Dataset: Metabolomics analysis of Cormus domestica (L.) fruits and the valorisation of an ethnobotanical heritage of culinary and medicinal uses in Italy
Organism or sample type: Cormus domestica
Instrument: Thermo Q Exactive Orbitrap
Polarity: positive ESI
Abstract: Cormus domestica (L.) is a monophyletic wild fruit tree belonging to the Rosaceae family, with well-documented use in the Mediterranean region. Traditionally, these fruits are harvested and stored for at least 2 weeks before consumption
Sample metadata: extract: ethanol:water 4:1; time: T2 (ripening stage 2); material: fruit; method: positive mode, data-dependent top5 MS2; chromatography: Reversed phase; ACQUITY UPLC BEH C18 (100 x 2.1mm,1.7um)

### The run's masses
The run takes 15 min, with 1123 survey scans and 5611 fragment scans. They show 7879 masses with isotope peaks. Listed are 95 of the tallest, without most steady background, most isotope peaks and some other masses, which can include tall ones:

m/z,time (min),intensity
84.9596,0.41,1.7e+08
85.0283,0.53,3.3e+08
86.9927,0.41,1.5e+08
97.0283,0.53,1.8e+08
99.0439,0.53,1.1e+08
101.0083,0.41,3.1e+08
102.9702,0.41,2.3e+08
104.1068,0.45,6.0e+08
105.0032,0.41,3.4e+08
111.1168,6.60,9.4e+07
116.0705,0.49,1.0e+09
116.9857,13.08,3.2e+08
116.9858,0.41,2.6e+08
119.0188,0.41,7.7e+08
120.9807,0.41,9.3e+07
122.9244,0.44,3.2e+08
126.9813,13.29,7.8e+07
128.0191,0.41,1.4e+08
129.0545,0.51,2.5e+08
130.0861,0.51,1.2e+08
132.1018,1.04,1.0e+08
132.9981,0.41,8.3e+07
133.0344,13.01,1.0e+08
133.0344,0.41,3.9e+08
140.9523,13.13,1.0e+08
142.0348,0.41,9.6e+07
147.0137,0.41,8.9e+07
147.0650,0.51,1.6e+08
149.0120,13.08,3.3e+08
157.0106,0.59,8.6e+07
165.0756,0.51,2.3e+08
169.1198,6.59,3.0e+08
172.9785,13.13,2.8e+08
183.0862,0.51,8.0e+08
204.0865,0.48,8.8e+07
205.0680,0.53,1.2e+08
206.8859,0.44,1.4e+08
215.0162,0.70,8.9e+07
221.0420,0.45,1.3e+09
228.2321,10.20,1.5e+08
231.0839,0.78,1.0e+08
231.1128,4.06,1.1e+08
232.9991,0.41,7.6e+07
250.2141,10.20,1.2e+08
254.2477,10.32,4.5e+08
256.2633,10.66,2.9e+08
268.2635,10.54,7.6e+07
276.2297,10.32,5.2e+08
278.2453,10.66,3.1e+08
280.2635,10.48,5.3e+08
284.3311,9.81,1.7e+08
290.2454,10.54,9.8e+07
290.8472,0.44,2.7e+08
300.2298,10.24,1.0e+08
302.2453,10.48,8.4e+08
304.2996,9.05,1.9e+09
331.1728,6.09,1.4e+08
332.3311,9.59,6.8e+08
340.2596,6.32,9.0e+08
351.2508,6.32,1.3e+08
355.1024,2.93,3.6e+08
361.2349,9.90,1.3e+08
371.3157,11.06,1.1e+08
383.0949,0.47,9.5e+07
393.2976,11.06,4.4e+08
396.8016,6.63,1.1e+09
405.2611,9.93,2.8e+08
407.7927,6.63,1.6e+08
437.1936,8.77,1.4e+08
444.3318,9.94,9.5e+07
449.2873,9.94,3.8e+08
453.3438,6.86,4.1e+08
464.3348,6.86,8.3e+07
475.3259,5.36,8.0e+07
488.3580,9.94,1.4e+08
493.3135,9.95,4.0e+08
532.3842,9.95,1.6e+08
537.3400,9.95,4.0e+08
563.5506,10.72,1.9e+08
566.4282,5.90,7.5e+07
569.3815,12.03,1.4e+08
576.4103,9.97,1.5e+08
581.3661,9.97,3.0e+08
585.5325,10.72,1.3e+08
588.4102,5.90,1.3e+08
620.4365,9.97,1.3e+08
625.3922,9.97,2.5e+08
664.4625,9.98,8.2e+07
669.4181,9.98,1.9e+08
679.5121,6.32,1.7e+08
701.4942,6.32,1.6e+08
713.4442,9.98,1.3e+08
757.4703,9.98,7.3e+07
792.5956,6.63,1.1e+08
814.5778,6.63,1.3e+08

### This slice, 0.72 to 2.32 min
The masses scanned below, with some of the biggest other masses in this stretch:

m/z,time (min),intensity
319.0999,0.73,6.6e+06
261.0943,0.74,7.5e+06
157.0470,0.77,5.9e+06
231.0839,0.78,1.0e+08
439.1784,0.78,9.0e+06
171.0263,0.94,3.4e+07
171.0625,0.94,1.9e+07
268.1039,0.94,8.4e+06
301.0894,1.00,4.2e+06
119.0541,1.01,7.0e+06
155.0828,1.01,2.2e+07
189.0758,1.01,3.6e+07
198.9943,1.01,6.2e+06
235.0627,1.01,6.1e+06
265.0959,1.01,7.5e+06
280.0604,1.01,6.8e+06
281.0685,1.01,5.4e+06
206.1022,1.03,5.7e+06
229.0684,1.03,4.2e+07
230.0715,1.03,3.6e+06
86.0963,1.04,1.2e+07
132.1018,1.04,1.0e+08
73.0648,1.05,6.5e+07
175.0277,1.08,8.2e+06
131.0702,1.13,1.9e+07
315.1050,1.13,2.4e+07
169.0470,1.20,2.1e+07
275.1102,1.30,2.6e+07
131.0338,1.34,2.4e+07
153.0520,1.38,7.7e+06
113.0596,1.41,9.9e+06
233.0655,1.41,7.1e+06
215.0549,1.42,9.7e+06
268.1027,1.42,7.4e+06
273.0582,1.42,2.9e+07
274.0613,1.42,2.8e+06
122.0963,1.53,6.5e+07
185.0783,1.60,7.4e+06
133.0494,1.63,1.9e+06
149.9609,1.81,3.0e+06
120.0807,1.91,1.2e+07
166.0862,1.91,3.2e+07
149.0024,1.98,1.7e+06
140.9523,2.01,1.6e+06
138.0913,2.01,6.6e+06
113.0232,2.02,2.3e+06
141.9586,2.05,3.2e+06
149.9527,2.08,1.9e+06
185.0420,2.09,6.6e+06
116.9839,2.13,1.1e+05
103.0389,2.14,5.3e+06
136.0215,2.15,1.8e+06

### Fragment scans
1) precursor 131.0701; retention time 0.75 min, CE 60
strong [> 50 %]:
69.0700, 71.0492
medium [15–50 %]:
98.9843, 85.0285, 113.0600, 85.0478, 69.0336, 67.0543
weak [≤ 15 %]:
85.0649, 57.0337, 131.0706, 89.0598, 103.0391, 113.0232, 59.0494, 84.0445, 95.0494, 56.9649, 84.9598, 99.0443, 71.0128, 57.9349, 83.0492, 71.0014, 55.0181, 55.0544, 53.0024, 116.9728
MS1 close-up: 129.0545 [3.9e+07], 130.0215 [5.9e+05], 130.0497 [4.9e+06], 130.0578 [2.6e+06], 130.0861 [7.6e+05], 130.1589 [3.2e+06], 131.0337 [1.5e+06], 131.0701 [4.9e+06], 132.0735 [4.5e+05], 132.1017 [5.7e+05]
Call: C6H11O3+; most likely C6H10O3 as [M+H]+. No structure assigned.
Chance of each structure for C6H10O3 [M+H]+: 27% Mevalolactone, CC1(O)CCOC(=O)C1 | 14% 3,4,5,6-Tetrahydro-4-hydroxy-6-methyl-2H-pyran-2-one, CC1CC(O)CC(=O)O1 | 5% 6-hydroxy-4-methyloxan-2-one, CC1CC(=O)OC(O)C1 | 3% 5-hydroxy-6-methyloxan-2-one, CC1OC(=O)CCC1O | 51% not listed
Annotated peaks: 131.0706: precursor | 113.0600: C6H9O2+ loss of H2O | 103.0391: C4H7O3+ loss of C2H4 | 99.0443: C5H7O2+ loss of CH4O | 95.0494: C6H7O+ loss of 2 H2O | 89.0598: C4H9O2+ loss of C2H2O | 85.0649: C5H9O+ loss of CH2O2 | 85.0285: C4H5O2+ loss of C2H6O | 83.0492: C5H7O+ loss of CH4O2 | 71.0492: C4H7O+ loss of C2H4O2 | 71.0128: C3H3O2+ loss of C3H8O | 69.0700: C5H9+ loss of CH2O3 | 69.0336: C4H5O+ loss of C2H6O2 | 67.0543: C5H7+ loss of CH2O2 + H2O | 59.0494: C3H7O+ loss of C3H4O2 | 57.0337: C3H5O+ loss of C3H6O2 | 55.0544: C4H7+ loss of C2H4O3 | 55.0181: C3H3O+ loss of C3H8O2 | 53.0024: C3HO+

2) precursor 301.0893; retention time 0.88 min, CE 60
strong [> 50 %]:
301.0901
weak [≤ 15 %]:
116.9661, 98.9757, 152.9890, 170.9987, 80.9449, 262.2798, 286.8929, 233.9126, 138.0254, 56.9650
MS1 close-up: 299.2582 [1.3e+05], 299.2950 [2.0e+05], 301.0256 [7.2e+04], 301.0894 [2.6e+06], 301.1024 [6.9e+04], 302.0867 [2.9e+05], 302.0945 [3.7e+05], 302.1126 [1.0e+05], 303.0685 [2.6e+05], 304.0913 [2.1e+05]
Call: Ion formula probably C11H18NaO8+. This ion alone may not settle the call.

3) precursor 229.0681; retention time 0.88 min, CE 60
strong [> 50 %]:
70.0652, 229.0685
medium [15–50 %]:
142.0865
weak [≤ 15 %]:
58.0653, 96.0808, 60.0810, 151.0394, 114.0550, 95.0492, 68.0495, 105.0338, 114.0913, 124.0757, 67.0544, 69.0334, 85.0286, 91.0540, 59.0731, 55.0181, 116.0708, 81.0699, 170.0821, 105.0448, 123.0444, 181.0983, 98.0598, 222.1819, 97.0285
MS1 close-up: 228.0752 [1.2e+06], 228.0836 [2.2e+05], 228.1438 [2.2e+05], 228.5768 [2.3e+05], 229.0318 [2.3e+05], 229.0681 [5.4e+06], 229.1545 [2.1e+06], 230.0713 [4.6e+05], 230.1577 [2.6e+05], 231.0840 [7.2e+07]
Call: Fragments with one fitting formula: 70.0652 C4H8N+, 58.0653 C3H8N+.

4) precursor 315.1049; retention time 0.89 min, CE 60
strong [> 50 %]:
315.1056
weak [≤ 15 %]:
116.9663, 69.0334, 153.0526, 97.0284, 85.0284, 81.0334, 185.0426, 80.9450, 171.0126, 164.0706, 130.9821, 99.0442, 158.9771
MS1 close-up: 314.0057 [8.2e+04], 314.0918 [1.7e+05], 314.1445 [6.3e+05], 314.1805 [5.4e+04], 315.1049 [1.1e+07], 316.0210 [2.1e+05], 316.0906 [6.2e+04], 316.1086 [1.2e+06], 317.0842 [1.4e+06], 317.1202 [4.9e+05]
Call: C12H20NaO8+; most likely C12H20O8 as [M+Na]+. No structure assigned.
Annotated peaks: 315.1056: precursor | 185.0426: C6H10NaO5+ loss of C6H10O3 | 153.0526: C6H10NaO3+ loss of C6H10O5 | 99.0442: C5H7O2+ | 97.0284: C5H5O2+ | 85.0284: C4H5O2+ | 81.0334: C5H5O+ | 69.0334: C4H5O+

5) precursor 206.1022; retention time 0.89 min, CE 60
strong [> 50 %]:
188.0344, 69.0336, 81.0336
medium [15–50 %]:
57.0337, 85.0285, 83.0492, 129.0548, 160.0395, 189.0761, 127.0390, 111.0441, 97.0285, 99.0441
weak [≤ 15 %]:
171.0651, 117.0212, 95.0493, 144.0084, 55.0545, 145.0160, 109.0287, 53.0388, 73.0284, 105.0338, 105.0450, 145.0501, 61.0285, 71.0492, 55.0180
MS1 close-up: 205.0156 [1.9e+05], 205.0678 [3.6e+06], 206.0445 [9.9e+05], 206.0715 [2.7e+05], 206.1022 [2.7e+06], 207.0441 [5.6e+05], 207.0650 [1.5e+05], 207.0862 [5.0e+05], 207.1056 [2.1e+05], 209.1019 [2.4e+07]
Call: C8H16NO5+; most likely C8H12O5 as [M+NH4]+. No structure assigned.
Chance of each structure for C8H12O5 [M+NH4]+: 14% Isosorbide-2-acetate, CC(=O)OC1COC2C(O)COC12 | 4% OC1COC2C1OCC21OCCO1 | 82% not listed
Annotated peaks: 189.0761: C8H13O5+ loss of NH3 | 171.0651: C8H11O4+ loss of H2O + NH3 | 145.0501: C6H9O4+ loss of C2H7NO | 129.0548: C6H9O3+ loss of C2H7NO2 | 127.0390: C6H7O3+ | 111.0441: C6H7O2+ | 109.0287: C6H5O2+ | 105.0338: C7H5O+ | 99.0441: C5H7O2+ loss of C3H9NO3 | 97.0285: C5H5O2+ | 95.0493: C6H7O+ | 85.0285: C4H5O2+ loss of C4H11NO3 | 83.0492: C5H7O+ loss of C3H9NO4 | 81.0336: C5H5O+ | 73.0284: C3H5O2+ loss of C5H11NO3 | 71.0492: C4H7O+ loss of C4H9NO4 | 69.0336: C4H5O+ loss of C4H11NO4 | 61.0285: C2H5O2+ loss of C6H11NO3 | 57.0337: C3H5O+ loss of C5H11NO4 | 55.0545: C4H7+ loss of C4H9NO5 | 55.0180: C3H3O+ loss of C5H13NO4 | 53.0388: C4H5+ loss of C4H11NO5

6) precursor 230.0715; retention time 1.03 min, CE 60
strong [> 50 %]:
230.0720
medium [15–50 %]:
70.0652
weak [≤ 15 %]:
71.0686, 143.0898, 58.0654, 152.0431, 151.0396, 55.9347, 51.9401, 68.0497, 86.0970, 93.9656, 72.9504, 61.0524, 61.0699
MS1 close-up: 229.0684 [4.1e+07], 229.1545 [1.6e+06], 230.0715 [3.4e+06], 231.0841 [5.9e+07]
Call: Fragments with one fitting formula: 58.0654 C3H8N+.

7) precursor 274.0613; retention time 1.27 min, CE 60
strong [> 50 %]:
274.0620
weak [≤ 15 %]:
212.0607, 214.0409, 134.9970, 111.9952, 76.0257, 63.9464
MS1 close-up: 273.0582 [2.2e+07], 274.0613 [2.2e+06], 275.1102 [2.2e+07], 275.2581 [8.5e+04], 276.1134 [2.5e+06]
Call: Composition C9H14NaO8+; not identified further. The selected precursor is its M+1 isotope peak.

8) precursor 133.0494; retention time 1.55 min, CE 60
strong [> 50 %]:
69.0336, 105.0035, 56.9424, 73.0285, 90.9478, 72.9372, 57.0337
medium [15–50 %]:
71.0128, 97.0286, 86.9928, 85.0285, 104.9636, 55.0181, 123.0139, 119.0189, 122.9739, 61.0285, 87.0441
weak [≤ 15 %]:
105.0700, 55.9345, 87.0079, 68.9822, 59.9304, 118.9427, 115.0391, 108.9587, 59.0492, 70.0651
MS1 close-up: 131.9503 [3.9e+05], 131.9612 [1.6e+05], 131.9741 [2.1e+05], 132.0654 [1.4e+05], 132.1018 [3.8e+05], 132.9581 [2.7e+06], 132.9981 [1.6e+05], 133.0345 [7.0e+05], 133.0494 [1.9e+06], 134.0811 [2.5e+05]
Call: Composition C5H9O4+; not identified further. The spectrum may be mixed.

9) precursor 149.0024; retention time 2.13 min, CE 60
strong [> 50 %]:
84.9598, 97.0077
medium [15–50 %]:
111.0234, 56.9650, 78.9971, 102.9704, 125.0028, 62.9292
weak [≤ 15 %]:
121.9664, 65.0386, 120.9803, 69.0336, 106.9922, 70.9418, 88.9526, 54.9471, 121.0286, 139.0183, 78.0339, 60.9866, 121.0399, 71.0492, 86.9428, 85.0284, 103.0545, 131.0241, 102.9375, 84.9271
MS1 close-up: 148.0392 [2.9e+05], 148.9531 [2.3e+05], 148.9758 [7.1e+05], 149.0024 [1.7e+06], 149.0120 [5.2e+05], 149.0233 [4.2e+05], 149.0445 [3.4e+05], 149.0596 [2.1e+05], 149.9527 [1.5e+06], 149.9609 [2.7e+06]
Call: Likely calcium adduct ion: CaC5H5N2O+. This scan alone may not settle the call. The spectrum may be mixed.

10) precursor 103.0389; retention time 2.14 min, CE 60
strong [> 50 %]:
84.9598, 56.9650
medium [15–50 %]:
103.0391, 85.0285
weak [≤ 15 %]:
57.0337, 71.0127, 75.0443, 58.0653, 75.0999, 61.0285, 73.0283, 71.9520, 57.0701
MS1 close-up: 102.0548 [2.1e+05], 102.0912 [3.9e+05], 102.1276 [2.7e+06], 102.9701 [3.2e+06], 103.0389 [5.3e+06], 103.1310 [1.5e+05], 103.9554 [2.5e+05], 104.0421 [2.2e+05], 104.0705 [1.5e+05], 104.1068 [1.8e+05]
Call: C4H7O3+; most likely C4H6O3 as [M+H]+. No structure assigned. Some main peaks are unassigned, so the spectrum may be mixed.

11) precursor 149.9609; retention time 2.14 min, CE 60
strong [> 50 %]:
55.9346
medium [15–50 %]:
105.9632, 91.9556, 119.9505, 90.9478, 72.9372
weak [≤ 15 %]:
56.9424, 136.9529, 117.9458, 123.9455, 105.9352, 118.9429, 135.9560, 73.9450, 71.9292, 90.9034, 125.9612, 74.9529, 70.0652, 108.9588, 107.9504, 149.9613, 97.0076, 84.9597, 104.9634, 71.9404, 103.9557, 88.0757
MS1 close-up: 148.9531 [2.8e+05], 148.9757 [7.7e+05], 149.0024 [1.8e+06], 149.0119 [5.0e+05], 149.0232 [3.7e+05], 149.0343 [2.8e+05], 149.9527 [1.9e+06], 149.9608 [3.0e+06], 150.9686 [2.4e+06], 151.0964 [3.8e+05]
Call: Likely inorganic or metal-containing ion.

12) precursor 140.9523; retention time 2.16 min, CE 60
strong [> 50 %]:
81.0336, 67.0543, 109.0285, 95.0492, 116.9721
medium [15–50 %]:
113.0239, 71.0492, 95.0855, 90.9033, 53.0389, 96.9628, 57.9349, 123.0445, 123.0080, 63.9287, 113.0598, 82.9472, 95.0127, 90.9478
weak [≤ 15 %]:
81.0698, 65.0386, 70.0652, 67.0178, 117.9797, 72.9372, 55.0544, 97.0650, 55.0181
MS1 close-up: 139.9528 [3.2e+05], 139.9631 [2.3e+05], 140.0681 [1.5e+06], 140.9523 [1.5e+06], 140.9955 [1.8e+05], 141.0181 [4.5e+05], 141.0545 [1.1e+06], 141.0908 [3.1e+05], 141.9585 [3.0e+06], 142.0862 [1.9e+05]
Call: No annotation. The spectrum may be mixed.

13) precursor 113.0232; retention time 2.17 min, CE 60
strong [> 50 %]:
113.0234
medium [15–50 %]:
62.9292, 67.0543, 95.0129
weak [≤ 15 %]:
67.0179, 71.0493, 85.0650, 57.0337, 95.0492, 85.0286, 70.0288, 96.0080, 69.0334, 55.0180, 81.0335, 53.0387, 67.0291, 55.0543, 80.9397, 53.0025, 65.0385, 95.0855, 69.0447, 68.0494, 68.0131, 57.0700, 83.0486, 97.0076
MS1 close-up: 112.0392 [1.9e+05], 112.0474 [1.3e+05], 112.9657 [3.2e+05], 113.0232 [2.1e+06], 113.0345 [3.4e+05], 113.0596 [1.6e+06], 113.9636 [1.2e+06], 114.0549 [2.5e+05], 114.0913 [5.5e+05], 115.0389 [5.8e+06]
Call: C5H5O3+; most likely C5H4O3 as [M+H]+. No structure assigned. The spectrum may be mixed.

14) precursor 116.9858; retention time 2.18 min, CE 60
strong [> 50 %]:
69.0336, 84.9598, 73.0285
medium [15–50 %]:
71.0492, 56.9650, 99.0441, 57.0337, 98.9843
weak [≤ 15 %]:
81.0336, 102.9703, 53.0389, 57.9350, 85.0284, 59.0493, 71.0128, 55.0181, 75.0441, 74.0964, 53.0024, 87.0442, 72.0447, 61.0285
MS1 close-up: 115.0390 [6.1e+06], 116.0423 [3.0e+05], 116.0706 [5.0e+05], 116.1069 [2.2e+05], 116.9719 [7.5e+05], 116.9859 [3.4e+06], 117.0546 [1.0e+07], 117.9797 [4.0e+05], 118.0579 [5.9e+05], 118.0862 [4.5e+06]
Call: Likely inorganic or metal-containing ion. This scan alone may not settle the call. The spectrum may be mixed.

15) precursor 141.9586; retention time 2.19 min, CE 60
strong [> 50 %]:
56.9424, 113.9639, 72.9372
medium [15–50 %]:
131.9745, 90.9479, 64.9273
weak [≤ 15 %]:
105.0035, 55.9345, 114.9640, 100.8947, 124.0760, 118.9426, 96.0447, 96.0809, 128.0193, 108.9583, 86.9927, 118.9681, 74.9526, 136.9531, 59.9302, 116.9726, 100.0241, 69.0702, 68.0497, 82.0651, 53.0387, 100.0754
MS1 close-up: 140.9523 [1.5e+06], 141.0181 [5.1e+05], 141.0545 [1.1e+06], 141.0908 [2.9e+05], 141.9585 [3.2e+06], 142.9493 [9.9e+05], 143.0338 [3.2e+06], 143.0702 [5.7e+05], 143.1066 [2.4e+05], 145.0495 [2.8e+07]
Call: Likely inorganic or metal-containing ion.

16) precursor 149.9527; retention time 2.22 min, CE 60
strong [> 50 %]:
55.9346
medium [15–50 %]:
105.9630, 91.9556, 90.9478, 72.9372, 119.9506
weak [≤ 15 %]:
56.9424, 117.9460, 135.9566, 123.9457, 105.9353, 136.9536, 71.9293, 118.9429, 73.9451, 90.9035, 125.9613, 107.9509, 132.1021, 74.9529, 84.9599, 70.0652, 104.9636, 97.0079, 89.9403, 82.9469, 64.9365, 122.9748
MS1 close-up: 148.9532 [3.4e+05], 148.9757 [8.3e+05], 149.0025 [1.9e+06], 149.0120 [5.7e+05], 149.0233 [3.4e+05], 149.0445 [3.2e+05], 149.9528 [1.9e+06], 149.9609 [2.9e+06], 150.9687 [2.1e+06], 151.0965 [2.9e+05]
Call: Likely inorganic or metal-containing ion. The spectrum may be mixed.

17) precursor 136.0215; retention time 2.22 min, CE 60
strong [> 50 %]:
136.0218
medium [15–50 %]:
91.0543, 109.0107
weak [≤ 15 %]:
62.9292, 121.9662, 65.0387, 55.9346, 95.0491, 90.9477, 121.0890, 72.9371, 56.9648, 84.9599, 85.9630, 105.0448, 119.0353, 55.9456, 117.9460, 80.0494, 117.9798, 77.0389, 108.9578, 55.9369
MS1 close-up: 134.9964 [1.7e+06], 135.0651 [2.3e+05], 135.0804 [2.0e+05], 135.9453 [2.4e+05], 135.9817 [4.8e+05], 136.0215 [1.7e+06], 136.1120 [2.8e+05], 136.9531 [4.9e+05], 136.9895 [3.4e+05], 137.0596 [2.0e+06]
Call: Ion formula probably C7H6NS+.

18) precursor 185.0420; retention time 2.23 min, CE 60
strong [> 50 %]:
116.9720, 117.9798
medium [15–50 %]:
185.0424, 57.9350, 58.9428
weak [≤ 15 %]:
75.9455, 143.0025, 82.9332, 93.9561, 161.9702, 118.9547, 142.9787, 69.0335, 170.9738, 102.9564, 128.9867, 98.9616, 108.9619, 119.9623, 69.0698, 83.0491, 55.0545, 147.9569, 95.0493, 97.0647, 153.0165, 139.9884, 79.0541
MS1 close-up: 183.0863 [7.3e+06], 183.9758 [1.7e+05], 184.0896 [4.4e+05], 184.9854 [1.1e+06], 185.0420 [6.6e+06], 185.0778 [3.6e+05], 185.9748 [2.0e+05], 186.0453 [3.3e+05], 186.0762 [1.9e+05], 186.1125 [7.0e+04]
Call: Composition C6H10NaO5+; not identified further. This ion alone may not settle the call. Some main peaks are unassigned, so the spectrum may be mixed.

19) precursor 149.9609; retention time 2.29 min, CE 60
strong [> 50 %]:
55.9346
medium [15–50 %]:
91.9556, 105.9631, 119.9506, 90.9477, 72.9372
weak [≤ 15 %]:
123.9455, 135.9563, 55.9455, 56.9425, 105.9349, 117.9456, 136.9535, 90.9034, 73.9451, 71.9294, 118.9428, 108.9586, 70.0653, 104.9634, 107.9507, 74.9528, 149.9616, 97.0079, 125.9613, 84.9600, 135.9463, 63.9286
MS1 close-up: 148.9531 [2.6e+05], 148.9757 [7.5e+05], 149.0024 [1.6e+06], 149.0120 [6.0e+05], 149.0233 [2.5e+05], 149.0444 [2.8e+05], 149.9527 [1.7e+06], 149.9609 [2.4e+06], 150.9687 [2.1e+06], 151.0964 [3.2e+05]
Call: Likely inorganic or metal-containing ion.

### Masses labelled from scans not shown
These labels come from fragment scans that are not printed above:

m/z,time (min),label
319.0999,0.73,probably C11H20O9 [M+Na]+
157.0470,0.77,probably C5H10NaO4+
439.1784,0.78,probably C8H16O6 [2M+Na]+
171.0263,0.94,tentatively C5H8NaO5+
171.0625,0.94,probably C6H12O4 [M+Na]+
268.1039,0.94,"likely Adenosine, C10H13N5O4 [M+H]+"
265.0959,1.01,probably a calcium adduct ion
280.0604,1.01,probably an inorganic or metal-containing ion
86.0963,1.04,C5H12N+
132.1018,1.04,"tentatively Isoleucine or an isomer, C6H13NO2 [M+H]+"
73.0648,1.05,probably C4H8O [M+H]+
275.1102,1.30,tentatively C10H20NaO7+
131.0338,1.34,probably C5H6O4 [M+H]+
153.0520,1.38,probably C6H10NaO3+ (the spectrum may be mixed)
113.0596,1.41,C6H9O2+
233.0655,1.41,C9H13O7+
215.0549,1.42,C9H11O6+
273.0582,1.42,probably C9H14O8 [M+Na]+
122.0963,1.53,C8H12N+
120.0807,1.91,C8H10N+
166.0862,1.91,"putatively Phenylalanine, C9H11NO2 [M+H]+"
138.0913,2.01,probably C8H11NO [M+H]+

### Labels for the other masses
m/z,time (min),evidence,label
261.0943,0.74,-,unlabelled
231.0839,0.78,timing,probably [M+Na]+ of the molecule that gives 439.1784 (C8H16O6)
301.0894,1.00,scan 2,tentatively C11H18NaO8+
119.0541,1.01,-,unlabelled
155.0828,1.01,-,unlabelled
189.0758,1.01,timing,probably [M+H]+ of the molecule that gives 206.1022 (C8H12O5)
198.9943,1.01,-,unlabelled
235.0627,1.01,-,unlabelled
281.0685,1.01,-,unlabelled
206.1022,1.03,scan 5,probably C8H12O5 [M+NH4]+
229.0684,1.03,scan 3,unlabelled
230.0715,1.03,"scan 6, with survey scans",probably an isotope peak of 229.0684
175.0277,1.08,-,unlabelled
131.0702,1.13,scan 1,probably C6H10O3 [M+H]+
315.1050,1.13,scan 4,probably C12H20O8 [M+Na]+
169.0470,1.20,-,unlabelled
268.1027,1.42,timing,probably [M+NH4]+ of the molecule that gives 273.0582 (C9H14O8)
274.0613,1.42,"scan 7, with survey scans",probably an isotope peak of 273.0582
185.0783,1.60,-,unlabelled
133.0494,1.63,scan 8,probably C5H9O4+ (the spectrum may be mixed)
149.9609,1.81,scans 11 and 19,probably an inorganic or metal-containing ion
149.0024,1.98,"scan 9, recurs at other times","probably a calcium adduct ion (perhaps background, or a peak's tail)"
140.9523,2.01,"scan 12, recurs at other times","unlabelled (perhaps background, or a peak's tail)"
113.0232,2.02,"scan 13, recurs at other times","probably C5H4O3 [M+H]+ (the spectrum may be mixed) (perhaps background, or a peak's tail)"
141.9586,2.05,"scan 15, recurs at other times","probably an inorganic or metal-containing ion (perhaps background, or a peak's tail)"
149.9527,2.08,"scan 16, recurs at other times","probably an inorganic or metal-containing ion (perhaps background, or a peak's tail)"
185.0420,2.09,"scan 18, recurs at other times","probably C6H10NaO5+ (the spectrum may be mixed) (perhaps background, or a peak's tail)"
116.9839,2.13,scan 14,probably an inorganic or metal-containing ion
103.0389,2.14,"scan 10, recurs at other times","probably C4H6O3 [M+H]+ (the spectrum may be mixed) (perhaps background, or a peak's tail)"
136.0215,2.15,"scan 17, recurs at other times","tentatively C7H6NS+ (perhaps background, or a peak's tail)"

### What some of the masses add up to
- At 0.78 min, 2 masses probably come from one molecule, C8H16O6: 439.1784 [2M+Na]+ and 231.0839 [M+Na]+.
- At 1.03 min, 2 masses probably come from one molecule, C8H12O5: 206.1022 [M+NH4]+ and 189.0758 [M+H]+.
- At 1.42 min, 2 masses probably come from one molecule, C9H14O8: 273.0582 [M+Na]+ and 268.1027 [M+NH4]+.